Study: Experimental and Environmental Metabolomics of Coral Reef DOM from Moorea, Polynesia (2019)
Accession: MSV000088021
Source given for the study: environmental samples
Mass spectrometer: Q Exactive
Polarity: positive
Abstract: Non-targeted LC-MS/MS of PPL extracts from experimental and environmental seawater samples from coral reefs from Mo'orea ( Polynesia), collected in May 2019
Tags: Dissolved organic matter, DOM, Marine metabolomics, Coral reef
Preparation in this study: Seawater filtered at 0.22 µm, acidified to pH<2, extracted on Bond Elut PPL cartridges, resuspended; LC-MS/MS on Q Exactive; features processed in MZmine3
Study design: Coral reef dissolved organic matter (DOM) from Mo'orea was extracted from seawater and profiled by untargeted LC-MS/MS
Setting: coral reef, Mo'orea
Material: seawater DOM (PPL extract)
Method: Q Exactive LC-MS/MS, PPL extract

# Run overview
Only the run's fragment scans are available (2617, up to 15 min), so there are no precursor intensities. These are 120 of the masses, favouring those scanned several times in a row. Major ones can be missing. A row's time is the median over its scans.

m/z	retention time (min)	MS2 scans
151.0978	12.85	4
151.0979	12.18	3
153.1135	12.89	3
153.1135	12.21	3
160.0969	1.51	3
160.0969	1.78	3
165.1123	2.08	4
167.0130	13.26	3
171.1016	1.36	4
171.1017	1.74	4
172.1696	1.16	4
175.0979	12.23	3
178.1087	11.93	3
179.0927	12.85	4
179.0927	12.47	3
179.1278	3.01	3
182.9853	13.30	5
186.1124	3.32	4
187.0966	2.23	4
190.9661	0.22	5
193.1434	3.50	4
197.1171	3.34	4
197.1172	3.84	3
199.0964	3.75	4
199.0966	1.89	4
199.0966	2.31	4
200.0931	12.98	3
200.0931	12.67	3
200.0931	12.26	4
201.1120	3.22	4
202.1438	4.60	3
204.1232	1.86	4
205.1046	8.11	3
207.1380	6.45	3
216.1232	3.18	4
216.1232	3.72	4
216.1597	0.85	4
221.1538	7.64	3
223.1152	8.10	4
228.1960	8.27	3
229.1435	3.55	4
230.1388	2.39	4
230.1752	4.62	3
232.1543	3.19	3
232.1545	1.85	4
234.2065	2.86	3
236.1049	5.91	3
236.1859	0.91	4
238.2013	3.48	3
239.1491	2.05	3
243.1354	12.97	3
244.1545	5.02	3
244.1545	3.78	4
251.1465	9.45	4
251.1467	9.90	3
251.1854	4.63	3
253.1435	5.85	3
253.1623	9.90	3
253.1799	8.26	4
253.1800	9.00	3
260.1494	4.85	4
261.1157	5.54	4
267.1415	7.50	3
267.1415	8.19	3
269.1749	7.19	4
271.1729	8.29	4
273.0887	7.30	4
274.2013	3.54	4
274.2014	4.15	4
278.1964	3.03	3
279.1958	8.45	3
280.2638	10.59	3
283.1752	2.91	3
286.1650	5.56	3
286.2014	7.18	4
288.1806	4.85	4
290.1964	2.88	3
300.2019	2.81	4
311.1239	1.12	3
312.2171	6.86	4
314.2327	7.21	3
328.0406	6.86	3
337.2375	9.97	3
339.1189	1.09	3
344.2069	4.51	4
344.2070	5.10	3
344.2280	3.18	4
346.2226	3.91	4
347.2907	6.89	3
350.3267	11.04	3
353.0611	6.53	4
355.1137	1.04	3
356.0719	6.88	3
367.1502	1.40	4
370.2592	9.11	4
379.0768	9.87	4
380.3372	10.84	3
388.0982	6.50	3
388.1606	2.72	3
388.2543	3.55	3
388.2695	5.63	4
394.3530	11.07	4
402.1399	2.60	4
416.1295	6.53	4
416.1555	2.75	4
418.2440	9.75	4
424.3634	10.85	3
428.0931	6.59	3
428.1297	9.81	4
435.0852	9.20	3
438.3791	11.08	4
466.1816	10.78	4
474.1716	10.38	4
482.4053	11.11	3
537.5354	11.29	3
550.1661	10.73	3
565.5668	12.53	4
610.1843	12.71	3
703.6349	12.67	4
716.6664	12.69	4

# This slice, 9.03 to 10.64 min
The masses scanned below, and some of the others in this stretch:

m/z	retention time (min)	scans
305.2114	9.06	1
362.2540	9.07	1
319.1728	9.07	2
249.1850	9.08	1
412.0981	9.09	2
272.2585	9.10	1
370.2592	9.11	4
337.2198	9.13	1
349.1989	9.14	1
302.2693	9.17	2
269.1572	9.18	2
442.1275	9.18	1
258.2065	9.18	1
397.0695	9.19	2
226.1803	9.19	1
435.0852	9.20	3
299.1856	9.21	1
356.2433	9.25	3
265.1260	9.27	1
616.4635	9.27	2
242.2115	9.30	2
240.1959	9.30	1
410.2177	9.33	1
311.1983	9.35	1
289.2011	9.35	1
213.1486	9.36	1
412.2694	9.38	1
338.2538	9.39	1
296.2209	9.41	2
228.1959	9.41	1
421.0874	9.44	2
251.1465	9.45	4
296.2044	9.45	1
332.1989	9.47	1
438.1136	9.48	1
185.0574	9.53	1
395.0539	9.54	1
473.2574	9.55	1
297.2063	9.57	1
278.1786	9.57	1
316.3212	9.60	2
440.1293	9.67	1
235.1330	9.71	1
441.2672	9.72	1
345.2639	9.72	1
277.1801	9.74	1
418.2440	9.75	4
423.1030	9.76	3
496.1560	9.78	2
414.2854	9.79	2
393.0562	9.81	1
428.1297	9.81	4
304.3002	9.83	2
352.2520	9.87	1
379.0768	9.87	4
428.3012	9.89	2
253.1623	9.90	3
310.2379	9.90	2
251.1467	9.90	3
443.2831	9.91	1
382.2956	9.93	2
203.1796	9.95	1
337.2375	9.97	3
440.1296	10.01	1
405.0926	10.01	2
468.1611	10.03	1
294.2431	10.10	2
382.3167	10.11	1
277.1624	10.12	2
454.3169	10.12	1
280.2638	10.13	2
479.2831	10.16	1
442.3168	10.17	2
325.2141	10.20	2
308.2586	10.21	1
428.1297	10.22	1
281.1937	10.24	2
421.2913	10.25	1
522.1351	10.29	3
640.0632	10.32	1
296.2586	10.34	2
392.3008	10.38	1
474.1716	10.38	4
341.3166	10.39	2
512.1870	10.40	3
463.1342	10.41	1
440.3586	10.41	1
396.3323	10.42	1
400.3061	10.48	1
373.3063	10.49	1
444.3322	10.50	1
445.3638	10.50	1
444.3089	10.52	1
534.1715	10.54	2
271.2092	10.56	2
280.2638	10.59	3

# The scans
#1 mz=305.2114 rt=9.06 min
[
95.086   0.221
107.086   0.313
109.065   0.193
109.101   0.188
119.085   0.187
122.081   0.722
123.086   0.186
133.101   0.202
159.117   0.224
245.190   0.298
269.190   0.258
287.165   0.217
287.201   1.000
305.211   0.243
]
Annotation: The ion is C19H29O3+. Estimated probability 0.99.
Peak assignments: 95.086 = C7H11+; 107.086 = C8H11+; 109.065 = C7H9O+; 109.101 = C8H13+; 119.085 = C9H11+; 159.117 = C12H15+; 245.190 = C17H25O+ (C2H4O2 lost); 269.190 = C19H25O+ (2 H2O lost); 287.201 = C19H27O2+ (H2O lost); 305.211 = C19H29O3+ (precursor)

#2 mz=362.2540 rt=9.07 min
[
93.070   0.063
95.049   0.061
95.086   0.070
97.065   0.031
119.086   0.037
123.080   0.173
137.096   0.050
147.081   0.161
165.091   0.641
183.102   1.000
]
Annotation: Likely formula C18H32O6 ([M+NH4]+, ion C18H36NO6+). Estimated probability 0.99.
Peak assignments: 93.070 = C7H9+; 95.049 = C6H7O+; 95.086 = C7H11+; 137.096 = C9H13O+; 147.081 = C10H11O+; 165.091 = C10H13O2+; 183.102 = C10H15O3+

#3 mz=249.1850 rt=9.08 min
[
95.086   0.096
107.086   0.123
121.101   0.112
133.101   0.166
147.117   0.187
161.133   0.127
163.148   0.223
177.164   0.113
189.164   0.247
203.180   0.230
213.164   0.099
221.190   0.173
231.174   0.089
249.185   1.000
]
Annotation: The ion is C16H25O2+. Estimated probability 1.00.
Peak assignments: 95.086 = C7H11+; 107.086 = C8H11+; 147.117 = C11H15+; 161.133 = C12H17+ (C4H8O2 lost); 163.148 = C12H19+ (C4H6O2 lost); 177.164 = C13H21+ (C3H4O2 lost); 189.164 = C14H21+ (C2H4O2 lost); 203.180 = C15H23+ (CH2O2 lost); 213.164 = C16H21+ (2 H2O lost); 221.190 = C15H25O+ (CO lost); 231.174 = C16H23O+ (H2O lost); 249.185 = C16H25O2+ (precursor)

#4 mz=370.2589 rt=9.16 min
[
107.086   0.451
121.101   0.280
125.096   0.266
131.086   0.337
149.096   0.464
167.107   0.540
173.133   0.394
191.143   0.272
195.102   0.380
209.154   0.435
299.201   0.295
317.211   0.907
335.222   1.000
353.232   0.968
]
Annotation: Likely formula C20H32O5 ([M+NH4]+, ion C20H36NO5+). Estimated probability 0.99.
Peak assignments: 107.086 = C8H11+; 125.096 = C8H13O+; 131.086 = C10H11+; 167.107 = C10H15O2+; 173.133 = C13H17+; 191.143 = C13H19O+; 195.102 = C11H15O3+; 209.154 = C13H21O2+; 299.201 = C20H27O2+; 317.211 = C20H29O3+ (2 H2O + NH3 lost); 335.222 = C20H31O4+ (H2O + NH3 lost); 353.232 = C20H33O5+ (NH3 lost)

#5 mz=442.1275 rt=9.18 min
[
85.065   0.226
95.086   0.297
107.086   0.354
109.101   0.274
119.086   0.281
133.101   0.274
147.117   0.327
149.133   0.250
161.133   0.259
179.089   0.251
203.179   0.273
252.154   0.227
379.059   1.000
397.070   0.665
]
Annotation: Neutral losses: C2H7N to 397.070. Low-mass fragments fit 161.133 C12H17+, 149.133 C11H17+, 147.117 C11H15+, 119.086 C9H11+, 109.101 C8H13+, 107.086 C8H11+, 95.086 C7H11+, 85.065 C5H9O+. Tentative formulas, best first: C18H24N3O8S+ 0.27.

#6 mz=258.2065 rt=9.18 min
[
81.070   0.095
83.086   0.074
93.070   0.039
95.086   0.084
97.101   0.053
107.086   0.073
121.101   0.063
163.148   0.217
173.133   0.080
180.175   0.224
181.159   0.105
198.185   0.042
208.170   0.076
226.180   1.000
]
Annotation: The ion is C14H28NO3+. Estimated probability 1.00. Class: Fatty Acyls.
Peak assignments: 81.070 = C6H9+; 83.086 = C6H11+; 95.086 = C7H11+; 97.101 = C7H13+; 107.086 = C8H11+; 163.148 = C12H19+; 173.133 = C13H17+; 180.175 = C12H22N+ (C2H6O3 lost); 181.159 = C12H21O+ (C2H7NO2 lost); 198.185 = C12H24NO+ (C2H4O2 lost); 208.170 = C13H22NO+; 226.180 = C13H24NO2+ (CH4O lost)

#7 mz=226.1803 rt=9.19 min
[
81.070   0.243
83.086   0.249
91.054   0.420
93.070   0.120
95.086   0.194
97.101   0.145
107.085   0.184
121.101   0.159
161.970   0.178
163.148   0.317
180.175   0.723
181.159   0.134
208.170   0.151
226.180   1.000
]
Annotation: The ion is C13H24NO2+. Estimated probability 1.00.
Peak assignments: 81.070 = C6H9+; 83.086 = C6H11+; 91.054 = C7H7+; 93.070 = C7H9+; 95.086 = C7H11+; 97.101 = C7H13+; 107.085 = C8H11+; 163.148 = C12H19+ (CH5NO2 lost); 180.175 = C12H22N+ (CH2O2 lost); 181.159 = C12H21O+ (CH3NO lost); 208.170 = C13H22NO+ (H2O lost); 226.180 = C13H24NO2+ (precursor)

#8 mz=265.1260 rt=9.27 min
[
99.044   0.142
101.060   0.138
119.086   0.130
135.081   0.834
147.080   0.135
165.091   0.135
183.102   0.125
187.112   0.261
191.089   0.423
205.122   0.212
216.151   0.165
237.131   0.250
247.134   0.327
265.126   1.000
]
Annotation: Best ion formula, uncertain: C15H21O2S+. Estimated probability 0.73.
Peak assignments: 99.044 = C5H7O2+; 101.060 = C5H9O2+; 119.086 = C9H11+; 135.081 = C9H11O+; 147.080 = C10H11O+; 165.091 = C10H13O2+; 187.112 = C13H15O+ (C2H6OS lost); 191.089 = C12H15S+ (C3H6O2 lost); 205.122 = C13H17O2+ (C2H4S lost); 216.151 = C15H20O+•; 237.131 = C14H21OS+ (CO lost); 265.126 = C15H21O2S+ (precursor)

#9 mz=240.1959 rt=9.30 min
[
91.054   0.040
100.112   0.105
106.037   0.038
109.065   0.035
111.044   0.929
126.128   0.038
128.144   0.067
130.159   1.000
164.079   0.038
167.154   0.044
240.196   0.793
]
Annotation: Likely formula C14H25NO2 ([M+H]+, ion C14H26NO2+). Estimated probability 0.90.
Possible structures for C14H25NO2 [M+H]+ (probability): [5-[(octylamino)methyl]furan-2-yl]methanol, CCCCCCCCNCc1ccc(CO)o1 0.45; [5-[(dibutylamino)methyl]furan-2-yl]methanol, CCCCN(CCCC)Cc1ccc(CO)o1 0.24; [5-[[bis(2-methylpropyl)amino]methyl]furan-2-yl]methanol, CC(C)CN(Cc1ccc(CO)o1)CC(C)C 0.04; something else 0.27
Peak assignments: 100.112 = C6H14N+; 111.044 = C6H7O2+; 128.144 = C8H18N+; 130.159 = C8H20N+; 240.196 = C14H26NO2+ (precursor)

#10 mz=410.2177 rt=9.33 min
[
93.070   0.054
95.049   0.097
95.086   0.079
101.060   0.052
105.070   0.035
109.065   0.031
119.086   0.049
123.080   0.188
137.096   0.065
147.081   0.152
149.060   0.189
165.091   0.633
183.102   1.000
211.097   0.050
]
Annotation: Likely formula C21H28O7 ([M+NH4]+, ion C21H32NO7+). Estimated probability 0.98.
Peak assignments: 93.070 = C7H9+; 95.049 = C6H7O+; 95.086 = C7H11+; 101.060 = C5H9O2+; 119.086 = C9H11+; 137.096 = C9H13O+; 147.081 = C10H11O+; 149.060 = C9H9O2+; 165.091 = C10H13O2+; 183.102 = C10H15O3+; 211.097 = C11H15O4+

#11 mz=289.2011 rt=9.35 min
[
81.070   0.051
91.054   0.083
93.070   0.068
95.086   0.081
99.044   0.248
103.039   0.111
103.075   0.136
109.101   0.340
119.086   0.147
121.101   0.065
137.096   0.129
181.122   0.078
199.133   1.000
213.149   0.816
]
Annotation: Likely formula C15H28O5 ([M+H]+, ion C15H29O5+). Estimated probability 0.94.
Peak assignments: 81.070 = C6H9+; 91.054 = C7H7+; 93.070 = C7H9+; 95.086 = C7H11+; 99.044 = C5H7O2+; 103.039 = C4H7O3+; 103.075 = C5H11O2+; 109.101 = C8H13+; 119.086 = C9H11+; 137.096 = C9H13O+; 199.133 = C11H19O3+ (C4H10O2 lost); 213.149 = C12H21O3+ (C3H8O2 lost)

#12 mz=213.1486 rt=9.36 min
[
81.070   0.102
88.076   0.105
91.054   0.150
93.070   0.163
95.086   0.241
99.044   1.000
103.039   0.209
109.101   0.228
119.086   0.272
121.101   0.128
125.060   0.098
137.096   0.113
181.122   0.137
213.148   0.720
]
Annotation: The ion is C12H21O3+. Estimated probability 1.00.
Peak assignments: 81.070 = C6H9+; 91.054 = C7H7+; 93.070 = C7H9+; 95.086 = C7H11+; 99.044 = C5H7O2+; 103.039 = C4H7O3+; 109.101 = C8H13+; 119.086 = C9H11+; 125.060 = C7H9O2+ (C5H12O lost); 137.096 = C9H13O+ (C3H8O2 lost); 181.122 = C11H17O2+ (CH4O lost); 213.148 = C12H21O3+ (precursor)

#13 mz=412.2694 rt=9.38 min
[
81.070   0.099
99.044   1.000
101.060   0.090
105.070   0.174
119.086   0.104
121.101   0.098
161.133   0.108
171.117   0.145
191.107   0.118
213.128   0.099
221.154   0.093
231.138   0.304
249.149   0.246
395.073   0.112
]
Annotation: Likely formula C22H34O6 ([M+NH4]+, ion C22H38NO6+). Estimated probability 0.91.
Peak assignments: 81.070 = C6H9+; 99.044 = C5H7O2+; 101.060 = C5H9O2+; 105.070 = C8H9+; 119.086 = C9H11+; 161.133 = C12H17+; 171.117 = C13H15+; 191.107 = C12H15O2+; 213.128 = C15H17O+; 221.154 = C14H21O2+; 249.149 = C15H21O3+

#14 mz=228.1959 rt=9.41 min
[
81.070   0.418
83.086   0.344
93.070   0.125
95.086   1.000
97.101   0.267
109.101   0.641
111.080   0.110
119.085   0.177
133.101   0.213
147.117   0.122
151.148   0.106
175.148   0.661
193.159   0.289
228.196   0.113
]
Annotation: The ion is C13H26NO2+. Estimated probability 1.00. Class: Fatty Acyls.
Peak assignments: 81.070 = C6H9+; 83.086 = C6H11+; 93.070 = C7H9+; 95.086 = C7H11+; 97.101 = C7H13+; 109.101 = C8H13+; 111.080 = C7H11O+; 119.085 = C9H11+; 147.117 = C11H15+; 151.148 = C11H19+ (C2H7NO2 lost); 175.148 = C13H19+ (2 H2O + NH3 lost); 193.159 = C13H21O+ (H2O + NH3 lost); 228.196 = C13H26NO2+ (precursor)

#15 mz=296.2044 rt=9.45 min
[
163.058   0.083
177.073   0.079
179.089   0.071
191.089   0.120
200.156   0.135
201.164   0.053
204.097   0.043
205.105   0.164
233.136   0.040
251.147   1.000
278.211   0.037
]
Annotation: Neutral losses: C2H7N to 251.147. Tentative formulas, best first: C17H30NOS+ 0.20.

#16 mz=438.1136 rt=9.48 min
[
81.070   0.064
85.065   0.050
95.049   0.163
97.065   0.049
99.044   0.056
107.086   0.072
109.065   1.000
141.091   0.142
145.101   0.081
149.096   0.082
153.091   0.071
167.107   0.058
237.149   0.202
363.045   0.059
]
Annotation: Low-mass fragments fit 167.107 C10H15O2+, 153.091 C9H13O2+, 145.101 C11H13+, 141.091 C8H13O2+, 109.065 C7H9O+, 107.086 C8H11+, 99.044 C5H7O2+, 95.049 C6H7O+, 85.065 C5H9O+, 81.070 C6H9+. Tentative formulas, best first: C14H26NNaO11P+ 0.19.

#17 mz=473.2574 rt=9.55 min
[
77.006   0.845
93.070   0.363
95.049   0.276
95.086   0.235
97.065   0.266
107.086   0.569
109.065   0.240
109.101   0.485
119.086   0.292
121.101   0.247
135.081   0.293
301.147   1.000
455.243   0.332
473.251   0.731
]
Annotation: Tentative formulas, best first: C24H41O7S+ 0.76. Assuming C24H41O7S+: peaks explained: 301.147 C15H25O4S+, 135.081 C9H11O+, 119.086 C9H11+, 109.101 C8H13+, 109.065 C7H9O+, 107.086 C8H11+, 97.065 C6H9O+, 95.086 C7H11+, 95.049 C6H7O+, 93.070 C7H9+, 77.006 C2H5OS+.

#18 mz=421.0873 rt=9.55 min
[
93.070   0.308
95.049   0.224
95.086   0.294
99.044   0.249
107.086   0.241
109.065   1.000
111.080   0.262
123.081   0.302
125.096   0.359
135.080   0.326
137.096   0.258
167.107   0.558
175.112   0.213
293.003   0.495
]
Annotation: Low-mass fragments fit 137.096 C9H13O+, 135.080 C9H11O+, 125.096 C8H13O+, 111.080 C7H11O+, 109.065 C7H9O+, 107.086 C8H11+, 99.044 C5H7O2+, 95.086 C7H11+, 95.049 C6H7O+, 93.070 C7H9+. Tentative formulas, best first: C14H23NaO11P+ 0.37.

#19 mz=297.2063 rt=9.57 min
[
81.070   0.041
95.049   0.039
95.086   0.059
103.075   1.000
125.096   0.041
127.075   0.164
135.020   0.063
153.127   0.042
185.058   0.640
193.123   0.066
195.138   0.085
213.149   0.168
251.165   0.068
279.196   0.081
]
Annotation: Best ion formula, uncertain: C17H29O4+. Estimated probability 0.82.
Peak assignments: 81.070 = C6H9+; 95.086 = C7H11+; 103.075 = C5H11O2+; 125.096 = C8H13O+; 127.075 = C7H11O2+; 153.127 = C10H17O+; 193.123 = C12H17O2+; 195.138 = C12H19O2+; 213.149 = C12H21O3+ (C5H8O lost); 251.165 = C15H23O3+ (C2H6O lost); 279.196 = C17H27O3+ (H2O lost)

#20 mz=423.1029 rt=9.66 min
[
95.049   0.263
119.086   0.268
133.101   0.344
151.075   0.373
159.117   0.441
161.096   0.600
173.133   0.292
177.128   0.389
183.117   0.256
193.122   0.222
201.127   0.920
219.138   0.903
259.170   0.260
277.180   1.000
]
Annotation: Low-mass fragments fit 173.133 C13H17+, 159.117 C12H15+, 151.075 C9H11O2+, 119.086 C9H11+, 95.049 C6H7O+.

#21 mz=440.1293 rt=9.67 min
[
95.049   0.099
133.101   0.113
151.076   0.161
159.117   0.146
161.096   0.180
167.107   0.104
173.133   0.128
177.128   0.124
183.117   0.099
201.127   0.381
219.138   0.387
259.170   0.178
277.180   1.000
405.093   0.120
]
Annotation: Neutral losses: H2O + NH3 to 405.093. Low-mass fragments fit 173.133 C13H17+, 167.107 C10H15O2+, 159.117 C12H15+, 151.076 C9H11O2+, 95.049 C6H7O+. Tentative formulas, best first: C14H28NNaO11P+ 0.17.

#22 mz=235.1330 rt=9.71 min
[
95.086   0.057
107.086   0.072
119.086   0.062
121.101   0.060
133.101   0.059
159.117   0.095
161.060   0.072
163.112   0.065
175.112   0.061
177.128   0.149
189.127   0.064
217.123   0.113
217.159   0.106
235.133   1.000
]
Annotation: Likely formula C14H18O3 ([M+H]+, ion C14H19O3+). Estimated probability 0.83.
Peak assignments: 95.086 = C7H11+; 107.086 = C8H11+; 119.086 = C9H11+; 159.117 = C12H15+ (C2H4O3 lost); 161.060 = C10H9O2+ (C4H10O lost); 163.112 = C11H15O+ (C3H4O2 lost); 175.112 = C12H15O+ (C2H4O2 lost); 177.128 = C12H17O+ (C2H2O2 lost); 189.127 = C13H17O+ (CH2O2 lost); 217.123 = C14H17O2+ (H2O lost); 235.133 = C14H19O3+ (precursor)

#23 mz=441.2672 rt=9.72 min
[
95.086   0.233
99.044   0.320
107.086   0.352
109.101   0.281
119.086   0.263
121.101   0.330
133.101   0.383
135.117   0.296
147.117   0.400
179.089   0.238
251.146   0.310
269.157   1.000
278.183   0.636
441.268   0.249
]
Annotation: Low-mass fragments fit 147.117 C11H15+, 135.117 C10H15+, 119.086 C9H11+, 109.101 C8H13+, 107.086 C8H11+, 99.044 C5H7O2+, 95.086 C7H11+.

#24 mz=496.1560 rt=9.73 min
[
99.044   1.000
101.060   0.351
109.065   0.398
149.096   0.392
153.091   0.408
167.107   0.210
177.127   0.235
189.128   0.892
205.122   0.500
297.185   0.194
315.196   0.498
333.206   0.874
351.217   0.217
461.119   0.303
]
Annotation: Neutral losses: H2O + NH3 to 461.119. Low-mass fragments fit 167.107 C10H15O2+, 153.091 C9H13O2+, 109.065 C7H9O+, 101.060 C5H9O2+, 99.044 C5H7O2+.

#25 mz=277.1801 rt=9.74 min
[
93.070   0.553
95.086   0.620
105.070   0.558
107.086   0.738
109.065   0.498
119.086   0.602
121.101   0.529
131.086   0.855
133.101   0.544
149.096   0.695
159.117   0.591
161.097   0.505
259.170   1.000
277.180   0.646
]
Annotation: The ion is C17H25O3+. This scan alone may not settle the call. Estimated probability 0.97.
Peak assignments: 93.070 = C7H9+; 95.086 = C7H11+; 105.070 = C8H9+; 107.086 = C8H11+; 109.065 = C7H9O+; 119.086 = C9H11+; 131.086 = C10H11+; 159.117 = C12H15+; 161.097 = C11H13O+; 259.170 = C17H23O2+ (H2O lost); 277.180 = C17H25O3+ (precursor)

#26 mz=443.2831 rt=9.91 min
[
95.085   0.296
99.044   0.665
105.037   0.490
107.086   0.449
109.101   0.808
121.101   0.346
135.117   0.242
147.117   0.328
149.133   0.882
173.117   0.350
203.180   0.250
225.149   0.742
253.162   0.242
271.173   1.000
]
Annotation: Low-mass fragments fit 173.117 C9H17O3+, 149.133 C11H17+, 147.117 C11H15+, 135.117 C10H15+, 109.101 C8H13+, 107.086 C8H11+, 99.044 C5H7O2+, 95.085 C7H11+. Tentative formulas, best first: C24H43O5S+ 0.47.

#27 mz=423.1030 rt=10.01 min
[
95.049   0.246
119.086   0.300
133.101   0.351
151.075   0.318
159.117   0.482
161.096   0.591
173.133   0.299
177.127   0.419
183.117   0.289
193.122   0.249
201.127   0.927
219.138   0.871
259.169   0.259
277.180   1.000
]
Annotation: Low-mass fragments fit 173.133 C13H17+, 159.117 C12H15+, 151.075 C9H11O2+, 119.086 C9H11+, 95.049 C6H7O+.

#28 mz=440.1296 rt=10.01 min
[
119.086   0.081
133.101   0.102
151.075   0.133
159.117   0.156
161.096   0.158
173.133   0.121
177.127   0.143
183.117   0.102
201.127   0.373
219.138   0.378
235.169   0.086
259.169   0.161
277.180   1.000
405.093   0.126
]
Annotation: Neutral losses: H2O + NH3 to 405.093. Low-mass fragments fit 173.133 C13H17+, 159.117 C12H15+, 151.075 C9H11O2+, 119.086 C9H11+. Tentative formulas, best first: C14H28NNaO11P+ 0.16.

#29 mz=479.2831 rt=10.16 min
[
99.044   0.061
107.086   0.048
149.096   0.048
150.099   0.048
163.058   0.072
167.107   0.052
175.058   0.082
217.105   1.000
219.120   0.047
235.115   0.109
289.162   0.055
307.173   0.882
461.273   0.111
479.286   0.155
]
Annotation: Best ion formula, uncertain: C27H43O5S+. Estimated probability 0.56.
Peak assignments: 99.044 = C5H7O2+; 107.086 = C8H11+; 163.058 = C10H11S+; 167.107 = C10H15O2+; 175.058 = C11H11S+; 217.105 = C14H17S+; 219.120 = C14H19S+; 235.115 = C14H19OS+; 289.162 = C18H25OS+; 307.173 = C18H27O2S+; 461.273 = C27H41O4S+ (H2O lost); 479.286 = C27H43O5S+ (precursor)

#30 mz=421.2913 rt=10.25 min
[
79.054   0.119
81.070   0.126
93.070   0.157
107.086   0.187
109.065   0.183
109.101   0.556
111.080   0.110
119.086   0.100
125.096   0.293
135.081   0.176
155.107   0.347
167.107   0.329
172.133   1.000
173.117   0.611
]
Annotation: Tentative formulas, best first: C20H41N2O7+ 0.61. Assuming C20H41N2O7+: assigned ions: 173.117 C9H17O3+, 172.133 C9H18NO2+, 167.107 C10H15O2+, 155.107 C9H15O2+, 135.081 C9H11O+, 125.096 C8H13O+, 119.086 C9H11+, 111.080 C7H11O+, 109.101 C8H13+, 109.065 C7H9O+, 107.086 C8H11+, 93.070 C7H9+, 81.070 C6H9+, 79.054 C6H7+.

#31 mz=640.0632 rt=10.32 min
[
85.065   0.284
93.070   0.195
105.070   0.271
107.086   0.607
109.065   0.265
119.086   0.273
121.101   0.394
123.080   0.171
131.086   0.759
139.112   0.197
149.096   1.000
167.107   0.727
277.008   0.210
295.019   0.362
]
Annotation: Low-mass fragments fit 167.107 C10H15O2+, 139.112 C9H15O+, 131.086 C10H11+, 119.086 C9H11+, 109.065 C7H9O+, 107.086 C8H11+, 105.070 C8H9+, 93.070 C7H9+, 85.065 C5H9O+. Tentative formulas, best first: C22H26NO17S2+ 0.35.

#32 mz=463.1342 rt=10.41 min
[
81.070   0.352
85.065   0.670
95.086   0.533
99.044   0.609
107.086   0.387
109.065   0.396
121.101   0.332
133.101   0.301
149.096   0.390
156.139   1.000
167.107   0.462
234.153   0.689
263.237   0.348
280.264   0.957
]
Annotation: Low-mass fragments fit 167.107 C10H15O2+, 156.139 C9H18NO+, 109.065 C7H9O+, 107.086 C8H11+, 99.044 C5H7O2+, 95.086 C7H11+, 85.065 C5H9O+, 81.070 C6H9+.

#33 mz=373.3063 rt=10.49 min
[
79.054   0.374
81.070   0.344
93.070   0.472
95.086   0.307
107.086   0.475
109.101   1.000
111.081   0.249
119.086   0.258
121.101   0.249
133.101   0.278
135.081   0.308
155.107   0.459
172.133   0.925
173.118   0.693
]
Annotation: Best ion formula, uncertain: C20H41N2O4+. Estimated probability 0.54.
Peak assignments: 79.054 = C6H7+; 81.070 = C6H9+; 93.070 = C7H9+; 95.086 = C7H11+; 107.086 = C8H11+; 109.101 = C8H13+; 111.081 = C7H11O+; 119.086 = C9H11+; 135.081 = C9H11O+; 155.107 = C9H15O2+; 172.133 = C9H18NO2+; 173.118 = C9H17O3+

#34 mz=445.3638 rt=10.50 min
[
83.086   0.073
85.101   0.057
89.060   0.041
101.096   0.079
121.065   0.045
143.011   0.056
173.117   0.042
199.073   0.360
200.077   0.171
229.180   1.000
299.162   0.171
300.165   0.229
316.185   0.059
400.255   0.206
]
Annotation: The ion is C24H49N2O5+. Another ion of the same compound would help confirm this.

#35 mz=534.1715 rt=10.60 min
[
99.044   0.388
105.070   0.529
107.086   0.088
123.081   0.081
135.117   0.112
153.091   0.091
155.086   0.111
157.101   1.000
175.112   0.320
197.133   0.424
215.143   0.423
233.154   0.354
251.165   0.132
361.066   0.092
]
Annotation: Low-mass fragments fit 157.101 C12H13+, 155.086 C12H11+, 153.091 C9H13O2+, 135.117 C10H15+, 107.086 C8H11+, 105.070 C8H9+, 99.044 C5H7O2+. Tentative formulas, best first: C24H28N3O11+ 0.31.

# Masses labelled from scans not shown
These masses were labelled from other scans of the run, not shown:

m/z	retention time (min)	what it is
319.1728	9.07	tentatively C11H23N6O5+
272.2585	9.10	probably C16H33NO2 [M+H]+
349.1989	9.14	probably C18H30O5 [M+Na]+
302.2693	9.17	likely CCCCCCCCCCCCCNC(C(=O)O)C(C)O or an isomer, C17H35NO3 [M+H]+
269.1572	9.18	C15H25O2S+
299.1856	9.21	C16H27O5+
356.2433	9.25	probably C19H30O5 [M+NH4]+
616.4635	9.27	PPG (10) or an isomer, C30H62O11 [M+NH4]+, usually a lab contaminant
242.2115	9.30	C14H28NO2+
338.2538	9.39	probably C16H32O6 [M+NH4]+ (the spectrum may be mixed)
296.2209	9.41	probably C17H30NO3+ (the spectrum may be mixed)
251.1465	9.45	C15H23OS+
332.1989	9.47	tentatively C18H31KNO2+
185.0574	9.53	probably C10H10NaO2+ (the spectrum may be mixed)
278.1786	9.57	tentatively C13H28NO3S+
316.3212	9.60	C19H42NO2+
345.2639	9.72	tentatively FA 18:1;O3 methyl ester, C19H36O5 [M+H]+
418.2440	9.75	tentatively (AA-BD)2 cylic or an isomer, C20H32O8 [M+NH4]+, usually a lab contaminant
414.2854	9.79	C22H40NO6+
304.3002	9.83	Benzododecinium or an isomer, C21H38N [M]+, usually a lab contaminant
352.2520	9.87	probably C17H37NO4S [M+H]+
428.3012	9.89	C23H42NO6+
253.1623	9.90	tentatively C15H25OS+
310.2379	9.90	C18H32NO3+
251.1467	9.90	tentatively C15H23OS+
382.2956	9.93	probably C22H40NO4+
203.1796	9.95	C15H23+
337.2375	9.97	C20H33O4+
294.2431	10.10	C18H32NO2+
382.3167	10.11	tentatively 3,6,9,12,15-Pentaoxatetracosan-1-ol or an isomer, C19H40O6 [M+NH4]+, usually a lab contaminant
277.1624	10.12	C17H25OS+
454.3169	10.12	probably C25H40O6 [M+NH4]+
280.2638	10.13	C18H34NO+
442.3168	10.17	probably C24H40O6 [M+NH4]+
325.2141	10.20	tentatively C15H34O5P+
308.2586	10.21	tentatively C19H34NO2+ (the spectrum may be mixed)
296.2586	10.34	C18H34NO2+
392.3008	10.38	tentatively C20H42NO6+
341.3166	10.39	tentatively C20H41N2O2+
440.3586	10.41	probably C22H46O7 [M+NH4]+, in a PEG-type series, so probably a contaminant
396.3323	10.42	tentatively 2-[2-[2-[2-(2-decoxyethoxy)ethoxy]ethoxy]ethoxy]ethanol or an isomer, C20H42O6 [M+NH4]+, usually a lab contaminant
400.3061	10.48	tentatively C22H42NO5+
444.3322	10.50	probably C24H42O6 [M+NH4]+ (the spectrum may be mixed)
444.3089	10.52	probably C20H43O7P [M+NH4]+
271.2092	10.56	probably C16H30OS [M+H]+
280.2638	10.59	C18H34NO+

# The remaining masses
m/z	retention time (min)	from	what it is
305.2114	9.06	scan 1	C19H29O3+
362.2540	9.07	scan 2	probably C18H32O6 [M+NH4]+
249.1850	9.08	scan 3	C16H25O2+
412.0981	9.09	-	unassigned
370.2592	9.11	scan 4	probably C20H32O5 [M+NH4]+
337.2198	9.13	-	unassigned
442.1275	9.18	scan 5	unassigned
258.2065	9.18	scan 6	C14H28NO3+
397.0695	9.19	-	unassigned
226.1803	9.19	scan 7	C13H24NO2+
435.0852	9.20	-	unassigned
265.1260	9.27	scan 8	tentatively C15H21O2S+
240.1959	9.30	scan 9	probably C14H25NO2 [M+H]+
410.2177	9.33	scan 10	probably C21H28O7 [M+NH4]+
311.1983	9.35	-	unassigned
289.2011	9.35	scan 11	probably C15H28O5 [M+H]+
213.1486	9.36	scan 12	C12H21O3+
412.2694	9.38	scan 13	probably C22H34O6 [M+NH4]+
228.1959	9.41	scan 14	C13H26NO2+
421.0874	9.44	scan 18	unassigned
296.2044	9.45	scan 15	unassigned
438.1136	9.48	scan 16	unassigned
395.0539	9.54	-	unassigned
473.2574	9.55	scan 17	unassigned
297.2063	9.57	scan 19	tentatively C17H29O4+
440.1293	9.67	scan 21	unassigned
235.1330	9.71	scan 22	probably C14H18O3 [M+H]+
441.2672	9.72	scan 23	unassigned
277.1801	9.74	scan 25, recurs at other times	probably C17H25O3+ (perhaps background, or a peak's tail)
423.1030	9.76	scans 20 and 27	unassigned
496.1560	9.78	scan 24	unassigned
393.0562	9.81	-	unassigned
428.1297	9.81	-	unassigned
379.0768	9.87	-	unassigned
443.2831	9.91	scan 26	unassigned
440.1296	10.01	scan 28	unassigned
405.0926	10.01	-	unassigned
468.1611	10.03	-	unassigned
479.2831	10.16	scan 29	tentatively C27H43O5S+
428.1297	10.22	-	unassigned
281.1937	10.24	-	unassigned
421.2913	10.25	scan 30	unassigned
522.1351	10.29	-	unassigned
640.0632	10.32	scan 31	unassigned
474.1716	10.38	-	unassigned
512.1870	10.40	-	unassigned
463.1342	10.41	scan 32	unassigned
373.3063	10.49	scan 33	tentatively C20H41N2O4+
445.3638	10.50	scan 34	probably C24H49N2O5+
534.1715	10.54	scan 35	unassigned